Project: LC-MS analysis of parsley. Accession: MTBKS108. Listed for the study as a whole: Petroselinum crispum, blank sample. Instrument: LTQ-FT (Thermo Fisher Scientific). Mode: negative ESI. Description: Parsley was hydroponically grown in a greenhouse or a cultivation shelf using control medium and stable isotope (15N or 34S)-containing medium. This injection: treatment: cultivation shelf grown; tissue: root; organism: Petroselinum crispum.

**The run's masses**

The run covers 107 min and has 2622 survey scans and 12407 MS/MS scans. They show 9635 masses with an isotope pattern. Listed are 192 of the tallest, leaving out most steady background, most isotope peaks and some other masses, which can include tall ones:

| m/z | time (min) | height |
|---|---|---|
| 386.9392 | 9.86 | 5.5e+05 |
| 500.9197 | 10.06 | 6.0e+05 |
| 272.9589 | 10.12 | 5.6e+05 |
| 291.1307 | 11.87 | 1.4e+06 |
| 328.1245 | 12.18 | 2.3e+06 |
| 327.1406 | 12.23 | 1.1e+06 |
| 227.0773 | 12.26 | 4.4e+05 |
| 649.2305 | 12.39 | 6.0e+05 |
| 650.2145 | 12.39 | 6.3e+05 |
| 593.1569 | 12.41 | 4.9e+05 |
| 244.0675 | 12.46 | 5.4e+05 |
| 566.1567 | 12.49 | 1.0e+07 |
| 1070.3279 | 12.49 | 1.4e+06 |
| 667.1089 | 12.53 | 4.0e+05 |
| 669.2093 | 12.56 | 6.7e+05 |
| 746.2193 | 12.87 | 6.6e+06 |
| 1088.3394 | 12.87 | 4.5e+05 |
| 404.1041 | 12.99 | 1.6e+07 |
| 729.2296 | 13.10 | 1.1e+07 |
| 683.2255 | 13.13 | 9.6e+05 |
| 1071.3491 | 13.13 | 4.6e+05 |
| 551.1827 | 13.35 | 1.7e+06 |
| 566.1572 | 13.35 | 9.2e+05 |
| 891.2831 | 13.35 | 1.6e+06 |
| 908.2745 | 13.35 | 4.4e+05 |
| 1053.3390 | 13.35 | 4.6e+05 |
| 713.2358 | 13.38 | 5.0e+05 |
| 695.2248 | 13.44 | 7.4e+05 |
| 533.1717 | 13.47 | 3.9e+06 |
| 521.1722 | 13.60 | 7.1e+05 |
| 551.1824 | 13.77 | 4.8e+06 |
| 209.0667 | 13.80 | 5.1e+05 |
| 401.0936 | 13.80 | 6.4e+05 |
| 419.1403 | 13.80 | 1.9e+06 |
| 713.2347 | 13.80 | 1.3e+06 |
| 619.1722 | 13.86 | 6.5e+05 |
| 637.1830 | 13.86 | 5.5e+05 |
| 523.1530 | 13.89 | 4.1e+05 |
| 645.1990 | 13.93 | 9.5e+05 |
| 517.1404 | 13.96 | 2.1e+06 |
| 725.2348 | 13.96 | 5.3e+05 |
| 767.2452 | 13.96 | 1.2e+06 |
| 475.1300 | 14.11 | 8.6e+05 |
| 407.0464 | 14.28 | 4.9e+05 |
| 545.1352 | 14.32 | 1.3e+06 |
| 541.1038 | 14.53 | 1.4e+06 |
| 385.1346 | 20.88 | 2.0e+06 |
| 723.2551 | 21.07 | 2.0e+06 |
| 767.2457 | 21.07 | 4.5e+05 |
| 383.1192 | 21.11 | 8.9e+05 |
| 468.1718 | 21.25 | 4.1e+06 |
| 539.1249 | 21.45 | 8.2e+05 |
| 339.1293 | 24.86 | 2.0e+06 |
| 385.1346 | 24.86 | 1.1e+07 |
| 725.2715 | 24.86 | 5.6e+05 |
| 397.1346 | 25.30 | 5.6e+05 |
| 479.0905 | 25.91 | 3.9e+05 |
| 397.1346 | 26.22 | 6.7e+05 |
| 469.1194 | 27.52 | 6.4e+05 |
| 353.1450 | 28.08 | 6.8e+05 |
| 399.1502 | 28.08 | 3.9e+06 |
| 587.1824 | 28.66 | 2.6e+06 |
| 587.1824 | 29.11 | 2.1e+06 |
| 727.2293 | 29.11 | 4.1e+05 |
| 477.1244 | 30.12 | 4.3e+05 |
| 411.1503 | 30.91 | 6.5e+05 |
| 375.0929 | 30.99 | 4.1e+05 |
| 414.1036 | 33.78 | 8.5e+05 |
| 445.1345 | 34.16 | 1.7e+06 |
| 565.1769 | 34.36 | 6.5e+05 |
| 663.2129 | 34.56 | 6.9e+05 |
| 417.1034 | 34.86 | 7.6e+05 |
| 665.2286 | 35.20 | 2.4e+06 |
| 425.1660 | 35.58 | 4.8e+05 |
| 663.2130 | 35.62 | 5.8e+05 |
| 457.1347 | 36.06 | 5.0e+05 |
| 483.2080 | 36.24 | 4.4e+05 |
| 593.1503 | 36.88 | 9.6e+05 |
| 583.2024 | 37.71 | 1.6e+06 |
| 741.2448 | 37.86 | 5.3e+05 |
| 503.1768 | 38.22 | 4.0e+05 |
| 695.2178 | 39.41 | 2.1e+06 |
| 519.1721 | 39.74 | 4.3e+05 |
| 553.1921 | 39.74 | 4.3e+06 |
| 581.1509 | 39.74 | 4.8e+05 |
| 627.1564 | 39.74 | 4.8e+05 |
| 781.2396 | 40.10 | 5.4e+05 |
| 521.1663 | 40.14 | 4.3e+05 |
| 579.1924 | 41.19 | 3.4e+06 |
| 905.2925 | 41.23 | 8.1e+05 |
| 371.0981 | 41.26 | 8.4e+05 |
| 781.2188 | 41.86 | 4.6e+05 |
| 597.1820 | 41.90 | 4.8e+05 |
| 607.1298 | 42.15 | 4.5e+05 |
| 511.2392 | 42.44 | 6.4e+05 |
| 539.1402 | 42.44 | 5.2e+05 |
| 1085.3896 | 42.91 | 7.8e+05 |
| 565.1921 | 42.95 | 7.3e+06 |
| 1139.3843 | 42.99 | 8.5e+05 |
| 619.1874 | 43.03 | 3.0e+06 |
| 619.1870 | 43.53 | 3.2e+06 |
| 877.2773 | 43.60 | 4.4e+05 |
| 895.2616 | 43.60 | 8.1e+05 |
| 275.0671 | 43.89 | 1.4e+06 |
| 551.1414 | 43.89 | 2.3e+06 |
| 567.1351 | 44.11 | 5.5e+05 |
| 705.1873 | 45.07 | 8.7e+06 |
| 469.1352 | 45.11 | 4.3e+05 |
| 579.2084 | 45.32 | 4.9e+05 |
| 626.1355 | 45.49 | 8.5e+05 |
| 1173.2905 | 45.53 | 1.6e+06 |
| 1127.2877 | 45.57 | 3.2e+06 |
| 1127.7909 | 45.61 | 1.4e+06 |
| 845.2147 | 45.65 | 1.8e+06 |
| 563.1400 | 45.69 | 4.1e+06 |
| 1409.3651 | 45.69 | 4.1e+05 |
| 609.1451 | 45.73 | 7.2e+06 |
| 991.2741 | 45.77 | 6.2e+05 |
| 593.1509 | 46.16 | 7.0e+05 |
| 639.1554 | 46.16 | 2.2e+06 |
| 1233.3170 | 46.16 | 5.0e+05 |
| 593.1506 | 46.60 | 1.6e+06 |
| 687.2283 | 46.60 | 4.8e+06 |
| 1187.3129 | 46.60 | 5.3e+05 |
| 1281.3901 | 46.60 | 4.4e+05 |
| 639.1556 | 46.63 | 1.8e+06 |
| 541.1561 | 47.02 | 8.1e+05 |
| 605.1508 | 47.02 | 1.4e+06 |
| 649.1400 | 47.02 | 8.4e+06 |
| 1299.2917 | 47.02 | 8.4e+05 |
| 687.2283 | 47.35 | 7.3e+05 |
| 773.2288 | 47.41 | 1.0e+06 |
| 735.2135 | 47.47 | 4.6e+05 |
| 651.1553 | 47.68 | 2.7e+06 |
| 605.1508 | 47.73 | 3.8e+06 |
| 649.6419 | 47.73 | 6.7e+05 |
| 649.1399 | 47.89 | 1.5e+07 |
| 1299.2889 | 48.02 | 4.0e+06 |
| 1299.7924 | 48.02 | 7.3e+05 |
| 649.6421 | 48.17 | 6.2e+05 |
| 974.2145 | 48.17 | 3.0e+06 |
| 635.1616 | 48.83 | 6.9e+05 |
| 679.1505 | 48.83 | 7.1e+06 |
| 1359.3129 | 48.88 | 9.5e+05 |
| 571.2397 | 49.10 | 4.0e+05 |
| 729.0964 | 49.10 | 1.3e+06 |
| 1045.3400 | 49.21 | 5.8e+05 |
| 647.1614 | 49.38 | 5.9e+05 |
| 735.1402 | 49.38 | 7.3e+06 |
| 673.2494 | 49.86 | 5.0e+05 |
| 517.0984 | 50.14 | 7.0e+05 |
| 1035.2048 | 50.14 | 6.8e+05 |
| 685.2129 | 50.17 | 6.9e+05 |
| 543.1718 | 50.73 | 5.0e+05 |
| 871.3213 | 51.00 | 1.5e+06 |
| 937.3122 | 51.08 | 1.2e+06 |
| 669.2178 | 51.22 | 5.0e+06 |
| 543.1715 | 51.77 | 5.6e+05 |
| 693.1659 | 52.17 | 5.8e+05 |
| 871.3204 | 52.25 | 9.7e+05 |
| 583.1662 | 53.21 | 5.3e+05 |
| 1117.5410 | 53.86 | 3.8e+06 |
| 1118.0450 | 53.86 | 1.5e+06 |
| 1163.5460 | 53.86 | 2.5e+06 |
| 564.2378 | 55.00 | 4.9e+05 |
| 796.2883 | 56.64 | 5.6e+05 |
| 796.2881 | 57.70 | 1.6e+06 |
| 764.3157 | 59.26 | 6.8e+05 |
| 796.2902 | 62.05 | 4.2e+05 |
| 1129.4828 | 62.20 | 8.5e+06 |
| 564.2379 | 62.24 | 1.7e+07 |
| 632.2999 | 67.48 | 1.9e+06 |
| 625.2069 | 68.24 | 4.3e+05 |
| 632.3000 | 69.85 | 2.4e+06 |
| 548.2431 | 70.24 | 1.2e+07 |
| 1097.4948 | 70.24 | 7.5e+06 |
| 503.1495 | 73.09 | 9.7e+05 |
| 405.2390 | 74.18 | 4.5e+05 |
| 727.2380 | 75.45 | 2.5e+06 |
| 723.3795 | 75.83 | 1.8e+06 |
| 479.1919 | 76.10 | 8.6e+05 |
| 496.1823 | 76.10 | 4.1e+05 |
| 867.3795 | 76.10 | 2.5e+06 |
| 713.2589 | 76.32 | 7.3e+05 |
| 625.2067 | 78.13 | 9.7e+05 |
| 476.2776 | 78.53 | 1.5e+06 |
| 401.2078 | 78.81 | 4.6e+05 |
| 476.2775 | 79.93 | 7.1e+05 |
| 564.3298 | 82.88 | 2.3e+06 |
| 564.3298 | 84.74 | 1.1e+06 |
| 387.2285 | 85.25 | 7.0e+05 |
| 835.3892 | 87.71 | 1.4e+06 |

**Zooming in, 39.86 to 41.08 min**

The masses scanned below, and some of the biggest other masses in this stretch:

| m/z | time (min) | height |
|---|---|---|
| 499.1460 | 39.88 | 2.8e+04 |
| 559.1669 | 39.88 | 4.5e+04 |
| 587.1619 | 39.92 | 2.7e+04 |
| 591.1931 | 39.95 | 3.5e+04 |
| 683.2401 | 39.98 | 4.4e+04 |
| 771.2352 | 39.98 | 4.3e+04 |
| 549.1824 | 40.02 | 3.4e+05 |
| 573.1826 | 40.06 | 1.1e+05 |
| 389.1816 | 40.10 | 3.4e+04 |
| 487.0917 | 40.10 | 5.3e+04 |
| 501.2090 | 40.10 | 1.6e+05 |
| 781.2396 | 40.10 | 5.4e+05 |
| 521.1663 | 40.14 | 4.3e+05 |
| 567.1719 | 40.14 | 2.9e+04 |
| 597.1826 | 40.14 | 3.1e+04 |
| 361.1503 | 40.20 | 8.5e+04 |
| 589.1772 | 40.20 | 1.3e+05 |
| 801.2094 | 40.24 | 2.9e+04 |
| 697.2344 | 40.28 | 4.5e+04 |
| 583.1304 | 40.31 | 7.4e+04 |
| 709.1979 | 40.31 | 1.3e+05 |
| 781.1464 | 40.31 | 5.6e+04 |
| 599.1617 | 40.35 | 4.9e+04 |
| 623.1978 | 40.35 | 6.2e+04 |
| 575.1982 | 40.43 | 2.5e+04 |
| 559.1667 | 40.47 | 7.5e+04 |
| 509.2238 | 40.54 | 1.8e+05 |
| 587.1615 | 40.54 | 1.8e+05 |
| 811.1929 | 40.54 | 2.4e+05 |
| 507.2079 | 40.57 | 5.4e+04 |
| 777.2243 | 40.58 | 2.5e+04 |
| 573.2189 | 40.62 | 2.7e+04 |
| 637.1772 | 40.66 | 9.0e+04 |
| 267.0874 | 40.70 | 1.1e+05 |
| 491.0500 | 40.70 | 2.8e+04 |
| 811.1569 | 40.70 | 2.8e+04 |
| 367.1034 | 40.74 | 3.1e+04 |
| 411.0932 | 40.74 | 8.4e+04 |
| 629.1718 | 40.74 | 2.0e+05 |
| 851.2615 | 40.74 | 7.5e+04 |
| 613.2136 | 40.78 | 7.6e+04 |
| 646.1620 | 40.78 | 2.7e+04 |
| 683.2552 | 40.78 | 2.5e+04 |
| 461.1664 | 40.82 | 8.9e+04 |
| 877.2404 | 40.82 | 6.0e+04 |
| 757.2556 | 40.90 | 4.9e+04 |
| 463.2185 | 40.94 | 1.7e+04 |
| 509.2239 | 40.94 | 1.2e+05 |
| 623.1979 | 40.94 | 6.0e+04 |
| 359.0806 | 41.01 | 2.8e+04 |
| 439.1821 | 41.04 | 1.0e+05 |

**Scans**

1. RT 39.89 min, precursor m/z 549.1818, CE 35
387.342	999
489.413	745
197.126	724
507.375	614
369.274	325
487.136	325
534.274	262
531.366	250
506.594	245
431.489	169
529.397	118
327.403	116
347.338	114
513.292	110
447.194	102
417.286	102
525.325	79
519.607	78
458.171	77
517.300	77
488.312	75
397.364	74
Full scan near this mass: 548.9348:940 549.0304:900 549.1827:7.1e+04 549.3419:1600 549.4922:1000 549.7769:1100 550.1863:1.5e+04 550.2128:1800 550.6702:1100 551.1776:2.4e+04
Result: Tentative composition C23H33O15-. This scan alone may not settle the call. Much of the strong signal is not assigned to this ion.

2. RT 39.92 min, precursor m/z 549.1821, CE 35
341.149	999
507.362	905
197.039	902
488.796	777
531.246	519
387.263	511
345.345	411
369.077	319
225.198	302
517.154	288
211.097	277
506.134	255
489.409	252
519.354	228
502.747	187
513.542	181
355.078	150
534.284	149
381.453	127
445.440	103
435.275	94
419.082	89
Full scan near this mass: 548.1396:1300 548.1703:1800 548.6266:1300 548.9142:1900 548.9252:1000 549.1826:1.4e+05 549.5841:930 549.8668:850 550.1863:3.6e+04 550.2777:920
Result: Tentative composition C23H33O15-. Much of the strong signal is not assigned to this ion.

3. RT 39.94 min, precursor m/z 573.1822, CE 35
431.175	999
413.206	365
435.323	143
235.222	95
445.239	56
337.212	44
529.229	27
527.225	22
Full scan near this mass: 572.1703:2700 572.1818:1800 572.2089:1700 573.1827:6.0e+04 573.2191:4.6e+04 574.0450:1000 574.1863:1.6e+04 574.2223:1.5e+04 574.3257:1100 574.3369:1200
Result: Not annotated.

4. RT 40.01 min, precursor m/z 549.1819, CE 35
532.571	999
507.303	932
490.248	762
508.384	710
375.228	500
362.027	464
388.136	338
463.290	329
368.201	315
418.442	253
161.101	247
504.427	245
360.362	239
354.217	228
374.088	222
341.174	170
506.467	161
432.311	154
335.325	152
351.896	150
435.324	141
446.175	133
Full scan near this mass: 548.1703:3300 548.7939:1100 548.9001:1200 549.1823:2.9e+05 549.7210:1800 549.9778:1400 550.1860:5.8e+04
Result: Tentative composition C23H33O15-. This scan alone may not settle the call. Much of the strong signal is not assigned to this ion.

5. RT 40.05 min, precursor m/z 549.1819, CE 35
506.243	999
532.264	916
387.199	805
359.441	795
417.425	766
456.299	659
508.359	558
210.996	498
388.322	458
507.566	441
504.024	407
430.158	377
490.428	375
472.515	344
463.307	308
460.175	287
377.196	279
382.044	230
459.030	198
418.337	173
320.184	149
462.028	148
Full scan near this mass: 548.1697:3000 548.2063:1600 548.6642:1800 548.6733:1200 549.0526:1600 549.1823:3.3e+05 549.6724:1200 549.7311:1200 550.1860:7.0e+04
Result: Tentative composition C23H33O15-. This scan alone may not settle the call. Much of the strong signal is not assigned to this ion.

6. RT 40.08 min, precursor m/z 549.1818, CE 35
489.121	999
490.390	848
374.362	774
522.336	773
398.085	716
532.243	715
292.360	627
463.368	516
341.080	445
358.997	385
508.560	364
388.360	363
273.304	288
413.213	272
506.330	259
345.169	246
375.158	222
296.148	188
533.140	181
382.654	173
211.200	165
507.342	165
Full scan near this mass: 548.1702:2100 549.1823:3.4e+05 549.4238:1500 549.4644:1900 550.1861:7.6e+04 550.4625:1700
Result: Tentative composition C23H33O15-. This scan alone may not settle the call. Much of the strong signal is not assigned to this ion.

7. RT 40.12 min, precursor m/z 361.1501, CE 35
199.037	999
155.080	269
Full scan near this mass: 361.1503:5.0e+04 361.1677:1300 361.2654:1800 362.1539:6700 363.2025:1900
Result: Tentative composition C16H25O9-. This scan alone may not settle the call. Much of the strong signal is not assigned to this ion.

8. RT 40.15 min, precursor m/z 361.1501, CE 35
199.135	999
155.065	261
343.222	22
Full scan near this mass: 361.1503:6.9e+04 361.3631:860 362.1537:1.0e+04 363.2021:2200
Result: Tentative composition C16H25O9-.
Peaks:
199.135 C11H19O3-

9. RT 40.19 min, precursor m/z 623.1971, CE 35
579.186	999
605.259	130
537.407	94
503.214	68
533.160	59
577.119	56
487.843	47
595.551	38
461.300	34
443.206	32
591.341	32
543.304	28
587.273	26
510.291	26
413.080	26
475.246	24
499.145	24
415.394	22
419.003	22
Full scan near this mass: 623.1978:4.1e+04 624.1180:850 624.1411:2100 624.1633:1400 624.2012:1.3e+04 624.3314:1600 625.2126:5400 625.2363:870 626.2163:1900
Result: Tentative composition C29H35O15-. This scan alone may not settle the call. Much of the strong signal is not assigned to this ion.

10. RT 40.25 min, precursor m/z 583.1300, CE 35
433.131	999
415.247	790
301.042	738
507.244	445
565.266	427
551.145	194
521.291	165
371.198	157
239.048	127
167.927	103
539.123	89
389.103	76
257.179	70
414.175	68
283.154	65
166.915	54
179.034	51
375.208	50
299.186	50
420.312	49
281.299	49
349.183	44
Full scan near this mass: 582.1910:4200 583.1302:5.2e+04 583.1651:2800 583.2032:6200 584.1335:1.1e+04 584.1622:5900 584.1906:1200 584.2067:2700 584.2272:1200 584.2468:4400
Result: Tentative composition C25H27O16-. Much of the strong signal is not assigned to this ion.

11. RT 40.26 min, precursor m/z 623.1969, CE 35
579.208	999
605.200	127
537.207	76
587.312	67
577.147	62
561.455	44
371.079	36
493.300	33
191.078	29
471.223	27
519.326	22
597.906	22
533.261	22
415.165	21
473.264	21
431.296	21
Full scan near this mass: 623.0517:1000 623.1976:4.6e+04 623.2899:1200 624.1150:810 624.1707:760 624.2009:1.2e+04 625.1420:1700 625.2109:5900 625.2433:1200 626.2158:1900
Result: Tentative composition C29H35O15-.
Peaks:
579.208 C28H35O13- (loss of CO2)

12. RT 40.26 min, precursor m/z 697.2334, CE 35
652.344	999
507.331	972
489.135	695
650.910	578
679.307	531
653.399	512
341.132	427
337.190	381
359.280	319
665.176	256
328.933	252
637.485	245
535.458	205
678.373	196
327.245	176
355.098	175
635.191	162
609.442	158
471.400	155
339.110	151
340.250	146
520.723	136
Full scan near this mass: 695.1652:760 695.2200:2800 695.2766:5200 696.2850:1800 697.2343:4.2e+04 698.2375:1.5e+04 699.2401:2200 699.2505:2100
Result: Tentative composition C32H41O17-. Much of the strong signal is not assigned to this ion.

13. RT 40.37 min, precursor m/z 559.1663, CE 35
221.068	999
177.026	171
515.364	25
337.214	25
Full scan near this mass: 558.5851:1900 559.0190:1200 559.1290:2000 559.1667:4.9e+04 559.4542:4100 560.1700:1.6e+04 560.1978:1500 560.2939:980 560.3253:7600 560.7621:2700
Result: Tentative composition C24H31O15-.
Peaks:
221.068 C8H13O7-

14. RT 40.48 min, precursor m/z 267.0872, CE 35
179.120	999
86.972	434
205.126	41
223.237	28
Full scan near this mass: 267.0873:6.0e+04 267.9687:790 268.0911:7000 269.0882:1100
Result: Tentative composition C13H15O6-. Much of the strong signal is not assigned to this ion.

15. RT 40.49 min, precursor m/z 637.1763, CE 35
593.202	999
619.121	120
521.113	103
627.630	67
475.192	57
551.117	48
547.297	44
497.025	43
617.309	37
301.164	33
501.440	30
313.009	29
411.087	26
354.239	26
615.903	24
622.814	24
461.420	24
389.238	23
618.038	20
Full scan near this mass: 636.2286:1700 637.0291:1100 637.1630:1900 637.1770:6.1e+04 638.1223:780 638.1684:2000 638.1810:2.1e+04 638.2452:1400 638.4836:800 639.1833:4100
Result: Tentative composition C29H33O16-. This scan alone may not settle the call. Much of the strong signal is not assigned to this ion.

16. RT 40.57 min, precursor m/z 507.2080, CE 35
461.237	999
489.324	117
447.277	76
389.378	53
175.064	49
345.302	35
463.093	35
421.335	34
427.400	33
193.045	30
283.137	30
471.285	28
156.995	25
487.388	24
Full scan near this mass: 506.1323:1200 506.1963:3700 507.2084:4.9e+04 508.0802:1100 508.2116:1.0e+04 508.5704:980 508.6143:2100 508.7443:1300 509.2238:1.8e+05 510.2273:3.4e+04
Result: Tentative composition C22H35O13-. Much of the strong signal is not assigned to this ion.

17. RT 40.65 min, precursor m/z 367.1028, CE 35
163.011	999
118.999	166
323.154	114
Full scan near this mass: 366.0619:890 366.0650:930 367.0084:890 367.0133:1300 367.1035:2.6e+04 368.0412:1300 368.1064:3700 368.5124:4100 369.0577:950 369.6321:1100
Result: Candidate ion formulas, none certain: C11H20N4O8P-, score 0.10.

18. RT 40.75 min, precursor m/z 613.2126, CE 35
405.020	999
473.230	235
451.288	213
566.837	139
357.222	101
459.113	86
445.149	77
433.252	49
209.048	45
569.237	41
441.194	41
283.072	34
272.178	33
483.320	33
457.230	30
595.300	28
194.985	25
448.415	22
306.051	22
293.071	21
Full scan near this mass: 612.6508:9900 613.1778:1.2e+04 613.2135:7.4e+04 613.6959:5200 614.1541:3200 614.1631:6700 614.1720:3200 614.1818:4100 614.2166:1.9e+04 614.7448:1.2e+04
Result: Tentative composition C28H37O15-. This scan alone may not settle the call. Much of the strong signal is not assigned to this ion.

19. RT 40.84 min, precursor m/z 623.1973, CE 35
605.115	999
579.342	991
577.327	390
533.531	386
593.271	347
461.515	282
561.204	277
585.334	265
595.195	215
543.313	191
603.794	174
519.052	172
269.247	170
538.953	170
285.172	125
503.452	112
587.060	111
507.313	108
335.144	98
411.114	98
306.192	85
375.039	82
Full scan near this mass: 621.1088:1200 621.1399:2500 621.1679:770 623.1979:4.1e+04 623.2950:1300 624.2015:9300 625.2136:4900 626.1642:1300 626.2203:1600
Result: Tentative composition C29H35O15-. Much of the strong signal is not assigned to this ion.

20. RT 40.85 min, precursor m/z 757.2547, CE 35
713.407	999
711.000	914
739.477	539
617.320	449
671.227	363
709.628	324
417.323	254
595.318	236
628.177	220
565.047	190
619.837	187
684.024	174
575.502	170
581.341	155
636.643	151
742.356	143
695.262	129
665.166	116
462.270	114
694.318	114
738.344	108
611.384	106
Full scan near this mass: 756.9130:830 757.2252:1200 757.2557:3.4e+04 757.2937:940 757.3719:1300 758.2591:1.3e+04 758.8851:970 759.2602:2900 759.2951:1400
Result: Tentative composition C34H45O19-. This scan alone may not settle the call. Much of the strong signal is not assigned to this ion.

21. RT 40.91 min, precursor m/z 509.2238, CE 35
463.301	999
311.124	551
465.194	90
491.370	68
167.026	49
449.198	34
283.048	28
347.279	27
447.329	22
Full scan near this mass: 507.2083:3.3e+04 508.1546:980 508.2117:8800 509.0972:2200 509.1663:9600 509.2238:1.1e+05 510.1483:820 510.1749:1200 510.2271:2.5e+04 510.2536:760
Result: Ion formula C22H37O13-; adduct and structure open. This ion alone may not settle the call. Much of the strong signal is not assigned to this ion.

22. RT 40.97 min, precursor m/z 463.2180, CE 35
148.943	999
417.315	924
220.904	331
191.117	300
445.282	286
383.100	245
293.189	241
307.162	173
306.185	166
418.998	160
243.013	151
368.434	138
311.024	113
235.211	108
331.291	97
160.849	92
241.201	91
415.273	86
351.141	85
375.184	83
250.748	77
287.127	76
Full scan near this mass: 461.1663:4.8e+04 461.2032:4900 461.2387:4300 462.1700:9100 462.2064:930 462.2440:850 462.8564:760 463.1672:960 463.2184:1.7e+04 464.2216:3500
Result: Ion formula C21H35O11-; adduct and structure open. This scan alone may not settle the call. Much of the strong signal is not assigned to this ion.

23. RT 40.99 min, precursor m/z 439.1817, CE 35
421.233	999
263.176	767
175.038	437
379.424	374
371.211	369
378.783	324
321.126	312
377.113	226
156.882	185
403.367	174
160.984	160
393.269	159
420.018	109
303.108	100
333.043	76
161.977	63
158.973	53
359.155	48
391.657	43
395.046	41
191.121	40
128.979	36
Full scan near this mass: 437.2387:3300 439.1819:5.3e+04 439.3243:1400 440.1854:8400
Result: Tentative composition C18H31O12-. This scan alone may not settle the call. Much of the strong signal is not assigned to this ion.

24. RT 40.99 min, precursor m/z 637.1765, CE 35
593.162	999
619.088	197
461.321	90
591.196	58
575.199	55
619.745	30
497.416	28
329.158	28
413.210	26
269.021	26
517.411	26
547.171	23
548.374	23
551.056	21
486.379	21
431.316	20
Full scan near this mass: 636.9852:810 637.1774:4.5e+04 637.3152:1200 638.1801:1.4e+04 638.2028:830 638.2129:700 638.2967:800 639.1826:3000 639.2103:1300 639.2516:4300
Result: Tentative composition C29H33O16-. This scan alone may not settle the call. Much of the strong signal is not assigned to this ion.

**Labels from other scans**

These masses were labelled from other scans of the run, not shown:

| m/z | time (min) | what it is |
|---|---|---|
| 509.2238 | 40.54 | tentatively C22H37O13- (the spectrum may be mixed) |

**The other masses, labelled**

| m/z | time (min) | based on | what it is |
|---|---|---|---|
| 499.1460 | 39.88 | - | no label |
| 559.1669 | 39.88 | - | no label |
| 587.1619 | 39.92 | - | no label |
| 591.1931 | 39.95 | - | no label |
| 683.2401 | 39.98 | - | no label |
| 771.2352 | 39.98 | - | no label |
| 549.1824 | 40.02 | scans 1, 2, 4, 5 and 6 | tentatively C23H33O15- (the spectrum may be mixed) |
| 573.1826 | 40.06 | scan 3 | no label |
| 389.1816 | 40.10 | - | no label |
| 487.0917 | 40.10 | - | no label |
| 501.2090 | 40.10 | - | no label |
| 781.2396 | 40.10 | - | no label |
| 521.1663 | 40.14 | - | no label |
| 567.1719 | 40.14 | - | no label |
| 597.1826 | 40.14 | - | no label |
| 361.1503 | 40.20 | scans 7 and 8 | tentatively C16H25O9- (the spectrum may be mixed) |
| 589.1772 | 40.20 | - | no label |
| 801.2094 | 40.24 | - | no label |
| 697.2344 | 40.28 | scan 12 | tentatively C32H41O17- (the spectrum may be mixed) |
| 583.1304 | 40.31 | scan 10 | tentatively C25H27O16- (the spectrum may be mixed) |
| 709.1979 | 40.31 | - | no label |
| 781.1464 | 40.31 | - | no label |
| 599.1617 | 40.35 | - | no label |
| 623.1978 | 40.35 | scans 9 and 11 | tentatively C29H35O15- (the spectrum may be mixed) |
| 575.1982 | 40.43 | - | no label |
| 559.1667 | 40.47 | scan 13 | tentatively C24H31O15- |
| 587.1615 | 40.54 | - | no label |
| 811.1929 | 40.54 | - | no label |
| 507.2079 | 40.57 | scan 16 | tentatively C22H35O13- (the spectrum may be mixed) |
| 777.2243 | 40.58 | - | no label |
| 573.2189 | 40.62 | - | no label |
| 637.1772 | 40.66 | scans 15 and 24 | tentatively C29H33O16- (the spectrum may be mixed) |
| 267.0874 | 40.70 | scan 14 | tentatively C13H15O6- (the spectrum may be mixed) |
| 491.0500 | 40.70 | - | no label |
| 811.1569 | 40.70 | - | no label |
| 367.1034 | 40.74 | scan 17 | no label |
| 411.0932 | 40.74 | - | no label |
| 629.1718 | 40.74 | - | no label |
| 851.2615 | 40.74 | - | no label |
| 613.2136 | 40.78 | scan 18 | tentatively C28H37O15- (the spectrum may be mixed) |
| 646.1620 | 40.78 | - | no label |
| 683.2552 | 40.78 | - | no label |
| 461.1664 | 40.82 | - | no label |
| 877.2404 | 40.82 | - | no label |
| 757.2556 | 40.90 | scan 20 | tentatively C34H45O19- (the spectrum may be mixed) |
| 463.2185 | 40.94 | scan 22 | probably C21H35O11- (the spectrum may be mixed) |
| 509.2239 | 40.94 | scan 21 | probably C22H37O13- (the spectrum may be mixed) |
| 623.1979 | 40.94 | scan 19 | tentatively C29H35O15- (the spectrum may be mixed) |
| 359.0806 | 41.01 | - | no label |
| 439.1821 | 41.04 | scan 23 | tentatively C18H31O12- (the spectrum may be mixed) |